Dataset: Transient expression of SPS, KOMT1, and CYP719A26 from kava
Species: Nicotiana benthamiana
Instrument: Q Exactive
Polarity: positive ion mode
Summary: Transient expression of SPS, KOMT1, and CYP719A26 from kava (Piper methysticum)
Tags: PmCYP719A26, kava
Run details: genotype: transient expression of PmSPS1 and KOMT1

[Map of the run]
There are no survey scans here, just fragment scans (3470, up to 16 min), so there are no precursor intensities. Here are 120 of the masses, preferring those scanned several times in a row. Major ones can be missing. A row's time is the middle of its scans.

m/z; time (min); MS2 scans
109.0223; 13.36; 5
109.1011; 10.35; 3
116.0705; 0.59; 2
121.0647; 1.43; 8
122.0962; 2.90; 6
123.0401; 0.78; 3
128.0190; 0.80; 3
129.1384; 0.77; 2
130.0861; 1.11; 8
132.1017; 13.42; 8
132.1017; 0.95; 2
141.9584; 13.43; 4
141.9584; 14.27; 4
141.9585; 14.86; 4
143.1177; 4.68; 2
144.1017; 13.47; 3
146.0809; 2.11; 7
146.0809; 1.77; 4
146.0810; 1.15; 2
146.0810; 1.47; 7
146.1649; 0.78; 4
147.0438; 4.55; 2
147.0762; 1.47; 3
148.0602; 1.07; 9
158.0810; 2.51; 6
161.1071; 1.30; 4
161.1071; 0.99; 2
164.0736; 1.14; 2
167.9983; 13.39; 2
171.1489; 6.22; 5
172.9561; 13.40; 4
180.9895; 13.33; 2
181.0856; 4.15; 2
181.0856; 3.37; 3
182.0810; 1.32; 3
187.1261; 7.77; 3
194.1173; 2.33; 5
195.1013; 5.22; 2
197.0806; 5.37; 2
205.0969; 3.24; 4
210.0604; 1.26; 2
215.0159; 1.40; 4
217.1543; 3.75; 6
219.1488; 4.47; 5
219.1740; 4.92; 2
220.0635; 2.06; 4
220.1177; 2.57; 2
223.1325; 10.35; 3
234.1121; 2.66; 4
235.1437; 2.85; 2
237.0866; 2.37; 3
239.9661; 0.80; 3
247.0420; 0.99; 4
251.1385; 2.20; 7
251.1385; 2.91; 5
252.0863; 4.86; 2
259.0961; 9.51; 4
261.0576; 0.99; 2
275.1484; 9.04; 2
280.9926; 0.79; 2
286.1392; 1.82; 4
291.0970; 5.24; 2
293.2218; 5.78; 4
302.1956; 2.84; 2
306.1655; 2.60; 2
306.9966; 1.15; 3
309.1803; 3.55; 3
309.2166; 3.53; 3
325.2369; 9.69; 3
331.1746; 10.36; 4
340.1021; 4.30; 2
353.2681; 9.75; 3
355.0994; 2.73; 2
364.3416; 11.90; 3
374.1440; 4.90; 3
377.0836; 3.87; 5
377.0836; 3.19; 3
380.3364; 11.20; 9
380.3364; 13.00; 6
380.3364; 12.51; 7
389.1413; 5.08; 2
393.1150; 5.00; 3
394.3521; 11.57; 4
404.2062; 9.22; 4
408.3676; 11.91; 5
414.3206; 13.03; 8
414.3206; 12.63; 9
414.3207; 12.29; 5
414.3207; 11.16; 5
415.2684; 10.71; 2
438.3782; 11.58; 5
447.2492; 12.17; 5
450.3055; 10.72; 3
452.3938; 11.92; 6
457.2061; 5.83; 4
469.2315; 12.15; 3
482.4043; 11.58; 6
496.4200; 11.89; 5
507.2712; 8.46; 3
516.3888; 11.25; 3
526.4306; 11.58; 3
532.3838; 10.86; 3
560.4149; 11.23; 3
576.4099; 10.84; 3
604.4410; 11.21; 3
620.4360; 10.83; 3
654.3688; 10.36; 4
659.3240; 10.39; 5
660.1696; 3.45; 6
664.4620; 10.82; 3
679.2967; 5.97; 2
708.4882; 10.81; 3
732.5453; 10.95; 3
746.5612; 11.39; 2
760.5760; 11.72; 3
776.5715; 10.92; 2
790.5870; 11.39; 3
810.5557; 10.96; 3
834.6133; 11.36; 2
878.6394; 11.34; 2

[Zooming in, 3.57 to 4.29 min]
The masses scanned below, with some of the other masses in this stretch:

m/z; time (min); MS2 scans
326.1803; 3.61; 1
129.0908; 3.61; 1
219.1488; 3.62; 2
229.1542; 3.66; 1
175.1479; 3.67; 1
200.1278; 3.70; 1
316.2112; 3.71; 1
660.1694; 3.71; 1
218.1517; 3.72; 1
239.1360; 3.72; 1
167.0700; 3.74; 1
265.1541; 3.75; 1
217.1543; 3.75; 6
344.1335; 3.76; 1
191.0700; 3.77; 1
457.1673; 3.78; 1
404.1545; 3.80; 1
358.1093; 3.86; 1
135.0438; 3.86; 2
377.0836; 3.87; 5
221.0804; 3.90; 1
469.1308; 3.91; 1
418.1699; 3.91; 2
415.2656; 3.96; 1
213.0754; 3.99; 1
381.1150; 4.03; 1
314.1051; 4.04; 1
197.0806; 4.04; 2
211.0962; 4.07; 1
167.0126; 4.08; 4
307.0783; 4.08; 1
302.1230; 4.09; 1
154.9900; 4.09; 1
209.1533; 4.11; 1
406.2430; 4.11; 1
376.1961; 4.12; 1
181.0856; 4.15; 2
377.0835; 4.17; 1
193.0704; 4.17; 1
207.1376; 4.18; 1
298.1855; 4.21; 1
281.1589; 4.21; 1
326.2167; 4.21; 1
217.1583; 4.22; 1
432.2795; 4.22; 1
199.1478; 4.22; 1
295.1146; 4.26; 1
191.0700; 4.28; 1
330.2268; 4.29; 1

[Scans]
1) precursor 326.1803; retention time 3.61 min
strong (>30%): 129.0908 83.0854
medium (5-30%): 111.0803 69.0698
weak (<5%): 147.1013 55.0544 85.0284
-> Ion C13H28NO8+, likely [M+NH4]+ of C13H24O8; structure open. Confidence 0.98. Likely class: Fatty Acyls.
Peak assignments: 69.0698 C5H9+ | 83.0854 C6H11+ | 111.0803 C7H11O+ | 129.0908 C7H13O2+ | 147.1013 C7H15O3+

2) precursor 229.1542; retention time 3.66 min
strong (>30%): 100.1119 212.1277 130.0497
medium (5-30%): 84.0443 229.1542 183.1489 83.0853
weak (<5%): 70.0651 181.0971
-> Ion C11H21N2O3+, likely [M+H]+ of C11H20N2O3; structure open. Confidence 0.99. Likely class: Carboxylic acids and derivatives.
Peak assignments: 83.0853 C6H11+ | 84.0443 C4H6NO+ | 100.1119 C6H14N+ | 130.0497 C5H8NO3+ (loss of C6H13N) | 183.1489 C10H19N2O+ (loss of CH2O2) | 212.1277 C11H18NO3+ (loss of NH3) | 229.1542 C11H21N2O3+ precursor
Possible structures for C11H20N2O3 [M+H]+ (probability): 2-amino-5-(cyclohexylamino)-5-oxopentanoic acid, NC(CCC(=O)NC1CCCCC1)C(=O)O (49%) | not listed (51%)

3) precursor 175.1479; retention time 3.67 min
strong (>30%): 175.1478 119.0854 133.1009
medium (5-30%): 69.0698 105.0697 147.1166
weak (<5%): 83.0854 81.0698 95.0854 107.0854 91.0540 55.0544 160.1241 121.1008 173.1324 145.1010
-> The ion is C13H19+. Confidence 1.00.
Peak assignments: 69.0698 C5H9+ | 81.0698 C6H9+ (loss of C7H10) | 83.0854 C6H11+ (loss of C7H8) | 91.0540 C7H7+ (loss of C6H12) | 95.0854 C7H11+ (loss of C6H8) | 105.0697 C8H9+ (loss of C5H10) | 107.0854 C8H11+ (loss of C5H8) | 119.0854 C9H11+ (loss of C4H8) | 133.1009 C10H13+ (loss of C3H6) | 147.1166 C11H15+ (loss of C2H4) | 175.1478 C13H19+ precursor
Possible structures for C13H20O [M+H-H2O]+ (probability): 2,5,5-trimethyl-1,3,6,7-tetrahydronaphthalen-2-ol, CC1(O)CC=C2C(=CCCC2(C)C)C1 (12%) | CC1=CC2=CC(O)CC(C)(C)C2CC1 (in silico) (3%) | not listed (85%)

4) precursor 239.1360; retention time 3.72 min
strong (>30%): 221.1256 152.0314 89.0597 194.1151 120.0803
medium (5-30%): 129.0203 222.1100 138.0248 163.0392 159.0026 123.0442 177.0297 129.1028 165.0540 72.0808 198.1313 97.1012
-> Ion C10H20N2NaO3+, likely [M+Na]+ of C10H20N2O3; structure open. Confidence 0.97.
Peak assignments: 72.0808 C4H10N+ | 89.0597 C4H9O2+ | 97.1012 C7H13+ | 120.0803 C8H10N+ | 123.0442 C7H7O2+ | 129.1028 C6H13N2O+ | 152.0314 C5H7NNaO3+ (loss of C5H13N) | 194.1151 C9H17NNaO2+ (loss of CH3NO) | 221.1256 C10H18N2NaO2+ (loss of H2O) | 222.1100 C10H17NNaO3+ (loss of NH3)

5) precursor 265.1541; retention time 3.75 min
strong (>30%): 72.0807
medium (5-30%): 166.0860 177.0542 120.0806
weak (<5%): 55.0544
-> [M+H]+ of C14H20N2O3; probably Valylphenylalanine, CC(C)C(N)C(=O)NC(Cc1ccccc1)C(=O)O or a near isomer. Confidence 0.77. Likely class: Carboxylic acids and derivatives.
Peak assignments: 72.0807 C4H10N+ | 120.0806 C8H10N+ | 166.0860 C9H12NO2+ (loss of C5H9NO) | 177.0542 C10H9O3+ (loss of C4H12N2)

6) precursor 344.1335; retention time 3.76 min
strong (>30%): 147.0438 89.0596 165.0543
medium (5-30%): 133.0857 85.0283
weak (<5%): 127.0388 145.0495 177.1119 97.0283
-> Ion C15H22NO8+, likely [M+NH4]+ of C15H18O8; structure open. Confidence 0.96. Likely class: Organooxygen compounds.
Peak assignments: 85.0283 C4H5O2+ | 89.0596 C4H9O2+ | 97.0283 C5H5O2+ | 127.0388 C6H7O3+ | 133.0857 C6H13O3+ | 145.0495 C6H9O4+ | 147.0438 C9H7O2+ | 165.0543 C9H9O3+ | 177.1119 C8H17O4+

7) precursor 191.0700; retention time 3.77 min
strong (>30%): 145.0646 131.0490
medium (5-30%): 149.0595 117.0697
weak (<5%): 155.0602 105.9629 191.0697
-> The ion is C11H11O3+. Confidence 1.00.
Peak assignments: 117.0697 C9H9+ (loss of C2H2O3) | 131.0490 C9H7O+ (loss of C2H4O2) | 145.0646 C10H9O+ (loss of CH2O2) | 149.0595 C9H9O2+ (loss of C2H2O) | 191.0697 C11H11O3+ precursor

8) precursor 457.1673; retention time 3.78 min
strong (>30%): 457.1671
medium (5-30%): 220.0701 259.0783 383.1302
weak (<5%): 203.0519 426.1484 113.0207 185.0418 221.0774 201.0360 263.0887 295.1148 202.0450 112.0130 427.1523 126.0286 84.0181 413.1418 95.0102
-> Ion C19H30NaO11+, likely [M+Na]+ of C19H30O11; structure open. Confidence 1.00.
Peak assignments: 113.0207 C3H6NaO3+ | 185.0418 C6H10NaO5+ | 201.0360 C6H10NaO6+ | 203.0519 C6H12NaO6+ | 220.0701 C10H13NaO4+• | 221.0774 C10H14NaO4+ | 259.0783 C9H16NaO7+ | 263.0887 C12H16NaO5+ | 295.1148 C13H20NaO6+ | 383.1302 C16H24NaO9+ (loss of C3H6O2) | 426.1484 C18H27NaO10+• | 457.1671 C19H30NaO11+ precursor

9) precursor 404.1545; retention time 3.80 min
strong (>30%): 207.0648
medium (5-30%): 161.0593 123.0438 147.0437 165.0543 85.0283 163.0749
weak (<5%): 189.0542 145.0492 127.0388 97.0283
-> Ion C17H26NO10+, likely [M+NH4]+ of C17H22O10; structure open. Confidence 0.99.
Peak assignments: 85.0283 C4H5O2+ | 123.0438 C7H7O2+ | 147.0437 C9H7O2+ | 161.0593 C10H9O2+ | 163.0749 C10H11O2+ | 165.0543 C9H9O3+ | 207.0648 C11H11O4+

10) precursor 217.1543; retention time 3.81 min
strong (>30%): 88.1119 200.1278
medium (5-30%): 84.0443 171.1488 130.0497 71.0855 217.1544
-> Comes out with scan 4, and the two masses fit one molecule, C10H20N2O3, as [M+Na]+ there and [M+H]+ here. The ion is then C10H21N2O3+.
Peak assignments: 71.0855 C5H11+ | 84.0443 C4H6NO+ | 88.1119 C5H14N+ | 130.0497 C5H8NO3+ (loss of C5H13N) | 171.1488 C9H19N2O+ (loss of CH2O2) | 200.1278 C10H18NO3+ (loss of NH3) | 217.1544 C10H21N2O3+ precursor
Possible structures for C10H20N2O3 [M+H]+ (probability): 2-amino-5-oxo-5-(pentylamino)pentanoic acid, CCCCCNC(=O)CCC(N)C(=O)O (17%) | CC(C)CCNC(=O)CCC(N)C(=O)O (in silico) (8%) | 2-amino-5-(2-methylbutylamino)-5-oxopentanoic acid, CCC(C)CNC(=O)CCC(N)C(=O)O (in silico) (5%) | not listed (70%)

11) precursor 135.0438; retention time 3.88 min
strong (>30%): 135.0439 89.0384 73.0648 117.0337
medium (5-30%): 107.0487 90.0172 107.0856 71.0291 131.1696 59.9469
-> The ion is C8H7O2+. This scan alone may not settle the call. Confidence 0.95.
Peak assignments: 89.0384 C7H5+ (loss of CH2O2) | 107.0487 C7H7O+ (loss of CO) | 117.0337 C8H5O+ (loss of H2O) | 135.0439 C8H7O2+ precursor

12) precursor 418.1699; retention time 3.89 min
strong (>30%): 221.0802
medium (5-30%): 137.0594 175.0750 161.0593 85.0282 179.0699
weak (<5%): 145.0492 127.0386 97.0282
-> Ion C18H28NO10+, likely [M+NH4]+ of C18H24O10; structure open. Confidence 0.99.
Peak assignments: 85.0282 C4H5O2+ | 137.0594 C8H9O2+ | 145.0492 C6H9O4+ | 161.0593 C10H9O2+ | 175.0750 C11H11O2+ | 179.0699 C10H11O3+ | 221.0802 C12H13O4+

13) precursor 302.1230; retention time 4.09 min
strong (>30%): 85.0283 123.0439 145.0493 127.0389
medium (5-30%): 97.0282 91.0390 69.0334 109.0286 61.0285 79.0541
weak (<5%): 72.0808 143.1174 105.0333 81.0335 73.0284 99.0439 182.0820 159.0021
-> Tentatively Benzoyl-beta-D-glucoside, O=C(OC1OC(CO)C(O)C(O)C1O)c1ccccc1 or a related isomer (C13H16O7, [M+NH4]+). Confidence 0.70. Likely class: Organooxygen compounds.
Peak assignments: 61.0285 C2H5O2+ | 69.0334 C4H5O+ | 79.0541 C6H7+ | 85.0283 C4H5O2+ | 91.0390 C3H7O3+ | 97.0282 C5H5O2+ | 105.0333 C7H5O+ | 109.0286 C6H5O2+ | 123.0439 C7H7O2+ | 127.0389 C6H7O3+ | 145.0493 C6H9O4+

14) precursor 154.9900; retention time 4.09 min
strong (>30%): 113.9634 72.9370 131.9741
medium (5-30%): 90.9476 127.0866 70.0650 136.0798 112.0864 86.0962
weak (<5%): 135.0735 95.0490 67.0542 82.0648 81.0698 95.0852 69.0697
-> Probably not a sample metabolite as such: iron adduct ion, FeC4H7N2O+. Confidence 0.94.

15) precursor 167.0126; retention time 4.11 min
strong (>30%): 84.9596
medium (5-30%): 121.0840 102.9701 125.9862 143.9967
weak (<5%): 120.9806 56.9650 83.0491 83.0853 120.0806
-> Likely inorganic or metal-containing ion. Confidence 0.80.

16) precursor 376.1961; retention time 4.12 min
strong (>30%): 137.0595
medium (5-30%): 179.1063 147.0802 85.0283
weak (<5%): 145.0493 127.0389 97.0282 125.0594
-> Tentatively COc1cc(CCC(C)O)ccc1OC1OC(CO)C(O)C(O)C1O or a related isomer (C17H26O8, [M+NH4]+). Confidence 0.53.
Peak assignments: 85.0283 C4H5O2+ | 137.0595 C8H9O2+ | 145.0493 C6H9O4+ | 147.0802 C10H11O+ | 179.1063 C11H15O2+
Possible structures for C17H26O8 [M+NH4]+ (probability): COc1cc(CCC(C)O)ccc1OC1OC(CO)C(O)C(O)C1O (35%) | not listed (65%)

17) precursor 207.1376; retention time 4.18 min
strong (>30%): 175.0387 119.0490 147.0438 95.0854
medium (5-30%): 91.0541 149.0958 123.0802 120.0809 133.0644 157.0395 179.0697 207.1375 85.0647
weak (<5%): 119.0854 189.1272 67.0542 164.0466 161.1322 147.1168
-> Small ions: 149.0958 C10H13O+, 123.0802 C8H11O+, 95.0854 C7H11+, 91.0541 C7H7+, 85.0647 C5H9O+.

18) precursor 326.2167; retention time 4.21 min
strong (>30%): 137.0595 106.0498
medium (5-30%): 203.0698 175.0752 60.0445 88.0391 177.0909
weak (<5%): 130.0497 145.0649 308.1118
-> Ranked ion formulas (unconfirmed): C14H32NO7+, score 0.86. Assuming C14H32NO7+: fragment formulas: 177.0909 C11H13O2+, 175.0752 C11H11O2+, 145.0649 C10H9O+, 137.0595 C8H9O2+.

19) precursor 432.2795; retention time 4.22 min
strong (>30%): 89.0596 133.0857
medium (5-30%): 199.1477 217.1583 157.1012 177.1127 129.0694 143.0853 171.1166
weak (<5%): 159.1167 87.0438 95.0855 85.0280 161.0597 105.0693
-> [M+NH4]+ of C18H38O10, probably Nonaethylene glycol, OCCOCCOCCOCCOCCOCCOCCOCCOCCO. Confidence 0.82.
Peak assignments: 87.0438 C4H7O2+ | 89.0596 C4H9O2+ | 95.0855 C7H11+ | 129.0694 C10H9+ | 133.0857 C6H13O3+ | 143.0853 C11H11+ | 157.1012 C12H13+ | 159.1167 C12H15+ | 171.1166 C13H15+ | 177.1127 C8H17O4+ | 199.1477 C15H19+ | 217.1583 C15H21O+
Possible structures for C18H38O10 [M+NH4]+ (probability): Nonaethylene glycol, OCCOCCOCCOCCOCCOCCOCCOCCOCCO (82%) | not listed (18%)

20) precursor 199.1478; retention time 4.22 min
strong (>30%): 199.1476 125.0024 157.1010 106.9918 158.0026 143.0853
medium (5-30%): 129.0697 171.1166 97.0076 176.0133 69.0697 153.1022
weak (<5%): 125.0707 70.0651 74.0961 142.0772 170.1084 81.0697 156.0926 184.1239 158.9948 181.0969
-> The ion is C15H19+. This scan alone may not settle the call.

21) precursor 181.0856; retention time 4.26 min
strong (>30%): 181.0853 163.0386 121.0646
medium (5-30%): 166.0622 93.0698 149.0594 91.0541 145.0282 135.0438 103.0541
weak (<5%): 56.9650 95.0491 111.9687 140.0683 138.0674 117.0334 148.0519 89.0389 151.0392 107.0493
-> The ion is C10H13O3+. Confidence 1.00.
Peak assignments: 91.0541 C7H7+ (loss of C3H6O3) | 93.0698 C7H9+ (loss of C3H4O3) | 95.0491 C6H7O+ (loss of C4H6O2) | 103.0541 C8H7+ (loss of C2H6O3) | 121.0646 C8H9O+ (loss of C2H4O2) | 135.0438 C8H7O2+ (loss of C2H6O) | 149.0594 C9H9O2+ (loss of CH4O) | 166.0622 C9H10O3+• | 181.0853 C10H13O3+ precursor
Possible structures for C10H14O4 [M+H-H2O]+ (probability): 1-(4-hydroxy-3,5-dimethoxyphenyl)ethanol, COc1cc(C(C)O)cc(OC)c1O (8%) | 4-(2-hydroxyethyl)-2,6-dimethoxyphenol, COc1cc(CCO)cc(OC)c1O (3%) | not listed (89%)

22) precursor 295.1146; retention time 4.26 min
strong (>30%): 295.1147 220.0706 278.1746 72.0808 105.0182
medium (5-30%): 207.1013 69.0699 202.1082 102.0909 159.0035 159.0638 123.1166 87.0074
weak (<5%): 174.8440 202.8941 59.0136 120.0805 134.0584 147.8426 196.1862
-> Small ions: 123.1166 C9H15+, 120.0805 C8H10N+, 105.0182 C3H5O4+, 102.0909 C5H12NO+, 87.0074 C3H3O3+, 72.0808 C4H10N+, 69.0699 C5H9+.

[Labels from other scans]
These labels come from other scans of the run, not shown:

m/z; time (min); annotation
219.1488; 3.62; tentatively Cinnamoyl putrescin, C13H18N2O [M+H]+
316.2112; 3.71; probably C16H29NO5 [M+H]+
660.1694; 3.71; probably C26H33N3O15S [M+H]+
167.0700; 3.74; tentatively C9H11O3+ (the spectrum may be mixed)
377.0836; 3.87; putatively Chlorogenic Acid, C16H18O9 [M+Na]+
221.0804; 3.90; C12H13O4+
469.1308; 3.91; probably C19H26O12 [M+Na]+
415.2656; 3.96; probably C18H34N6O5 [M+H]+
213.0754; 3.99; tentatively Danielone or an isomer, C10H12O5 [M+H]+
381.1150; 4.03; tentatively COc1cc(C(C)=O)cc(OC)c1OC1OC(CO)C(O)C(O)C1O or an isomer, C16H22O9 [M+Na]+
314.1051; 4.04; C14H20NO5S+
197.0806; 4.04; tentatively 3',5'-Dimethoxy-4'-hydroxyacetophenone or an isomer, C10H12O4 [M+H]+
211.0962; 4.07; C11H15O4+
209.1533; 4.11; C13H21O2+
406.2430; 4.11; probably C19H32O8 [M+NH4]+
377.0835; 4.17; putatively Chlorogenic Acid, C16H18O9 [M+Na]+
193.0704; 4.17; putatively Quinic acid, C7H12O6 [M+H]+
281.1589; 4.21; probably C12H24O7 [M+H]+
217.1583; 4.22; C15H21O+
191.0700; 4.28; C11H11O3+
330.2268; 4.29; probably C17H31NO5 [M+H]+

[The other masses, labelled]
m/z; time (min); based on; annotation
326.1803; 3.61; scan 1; probably C13H24O8 [M+NH4]+
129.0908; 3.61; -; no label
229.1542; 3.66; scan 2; probably C11H20N2O3 [M+H]+
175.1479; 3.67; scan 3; C13H19+
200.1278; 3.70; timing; probably [M+H-NH3]+ of the molecule that gives 217.1543 (C10H20N2O3)
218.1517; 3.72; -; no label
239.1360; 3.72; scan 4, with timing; probably [M+Na]+ of the molecule that gives 217.1543 (C10H20N2O3)
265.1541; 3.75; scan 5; likely Valylphenylalanine or an isomer, C14H20N2O3 [M+H]+
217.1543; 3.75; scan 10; probably C10H20N2O3 [M+H]+
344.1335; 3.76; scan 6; probably C15H18O8 [M+NH4]+
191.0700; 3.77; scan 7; C11H11O3+
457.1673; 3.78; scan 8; probably C19H30O11 [M+Na]+
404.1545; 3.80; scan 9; probably C17H22O10 [M+NH4]+
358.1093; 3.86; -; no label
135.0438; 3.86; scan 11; probably C8H7O2+
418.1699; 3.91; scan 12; probably C18H24O10 [M+NH4]+
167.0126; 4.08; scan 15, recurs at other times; probably an inorganic or metal-containing ion (perhaps background, or a peak's tail)
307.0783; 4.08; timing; probably [M+Na]+ of the molecule that gives 302.1230 (tentatively Benzoyl-beta-D-glucoside or an isomer)
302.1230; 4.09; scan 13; tentatively Benzoyl-beta-D-glucoside or an isomer, C13H16O7 [M+NH4]+
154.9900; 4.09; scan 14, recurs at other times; probably an iron adduct ion (perhaps background, or a peak's tail)
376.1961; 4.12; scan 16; tentatively COc1cc(CCC(C)O)ccc1OC1OC(CO)C(O)C(O)C1O or an isomer, C17H26O8 [M+NH4]+
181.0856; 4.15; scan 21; C10H13O3+
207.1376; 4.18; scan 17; no label
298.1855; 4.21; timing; probably [M+NH4]+ of the molecule that gives 281.1589 (C12H24O7)
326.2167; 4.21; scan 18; no label
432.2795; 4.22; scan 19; likely Nonaethylene glycol, C18H38O10 [M+NH4]+, usually a lab contaminant
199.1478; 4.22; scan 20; probably C15H19+
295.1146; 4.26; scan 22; no label

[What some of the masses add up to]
- At 3.75 min, 3 masses probably come from one molecule, C10H20N2O3: 217.1543 [M+H]+, 239.1360 [M+Na]+ and 200.1278 [M+H-NH3]+.
- At 4.09 min, 2 masses probably come from one molecule, tentatively Benzoyl-beta-D-glucoside or an isomer (C13H16O7): 302.1230 [M+NH4]+ and 307.0783 [M+Na]+.
- At 4.21 min, 2 masses probably come from one molecule, C12H24O7: 281.1589 [M+H]+ and 298.1855 [M+NH4]+.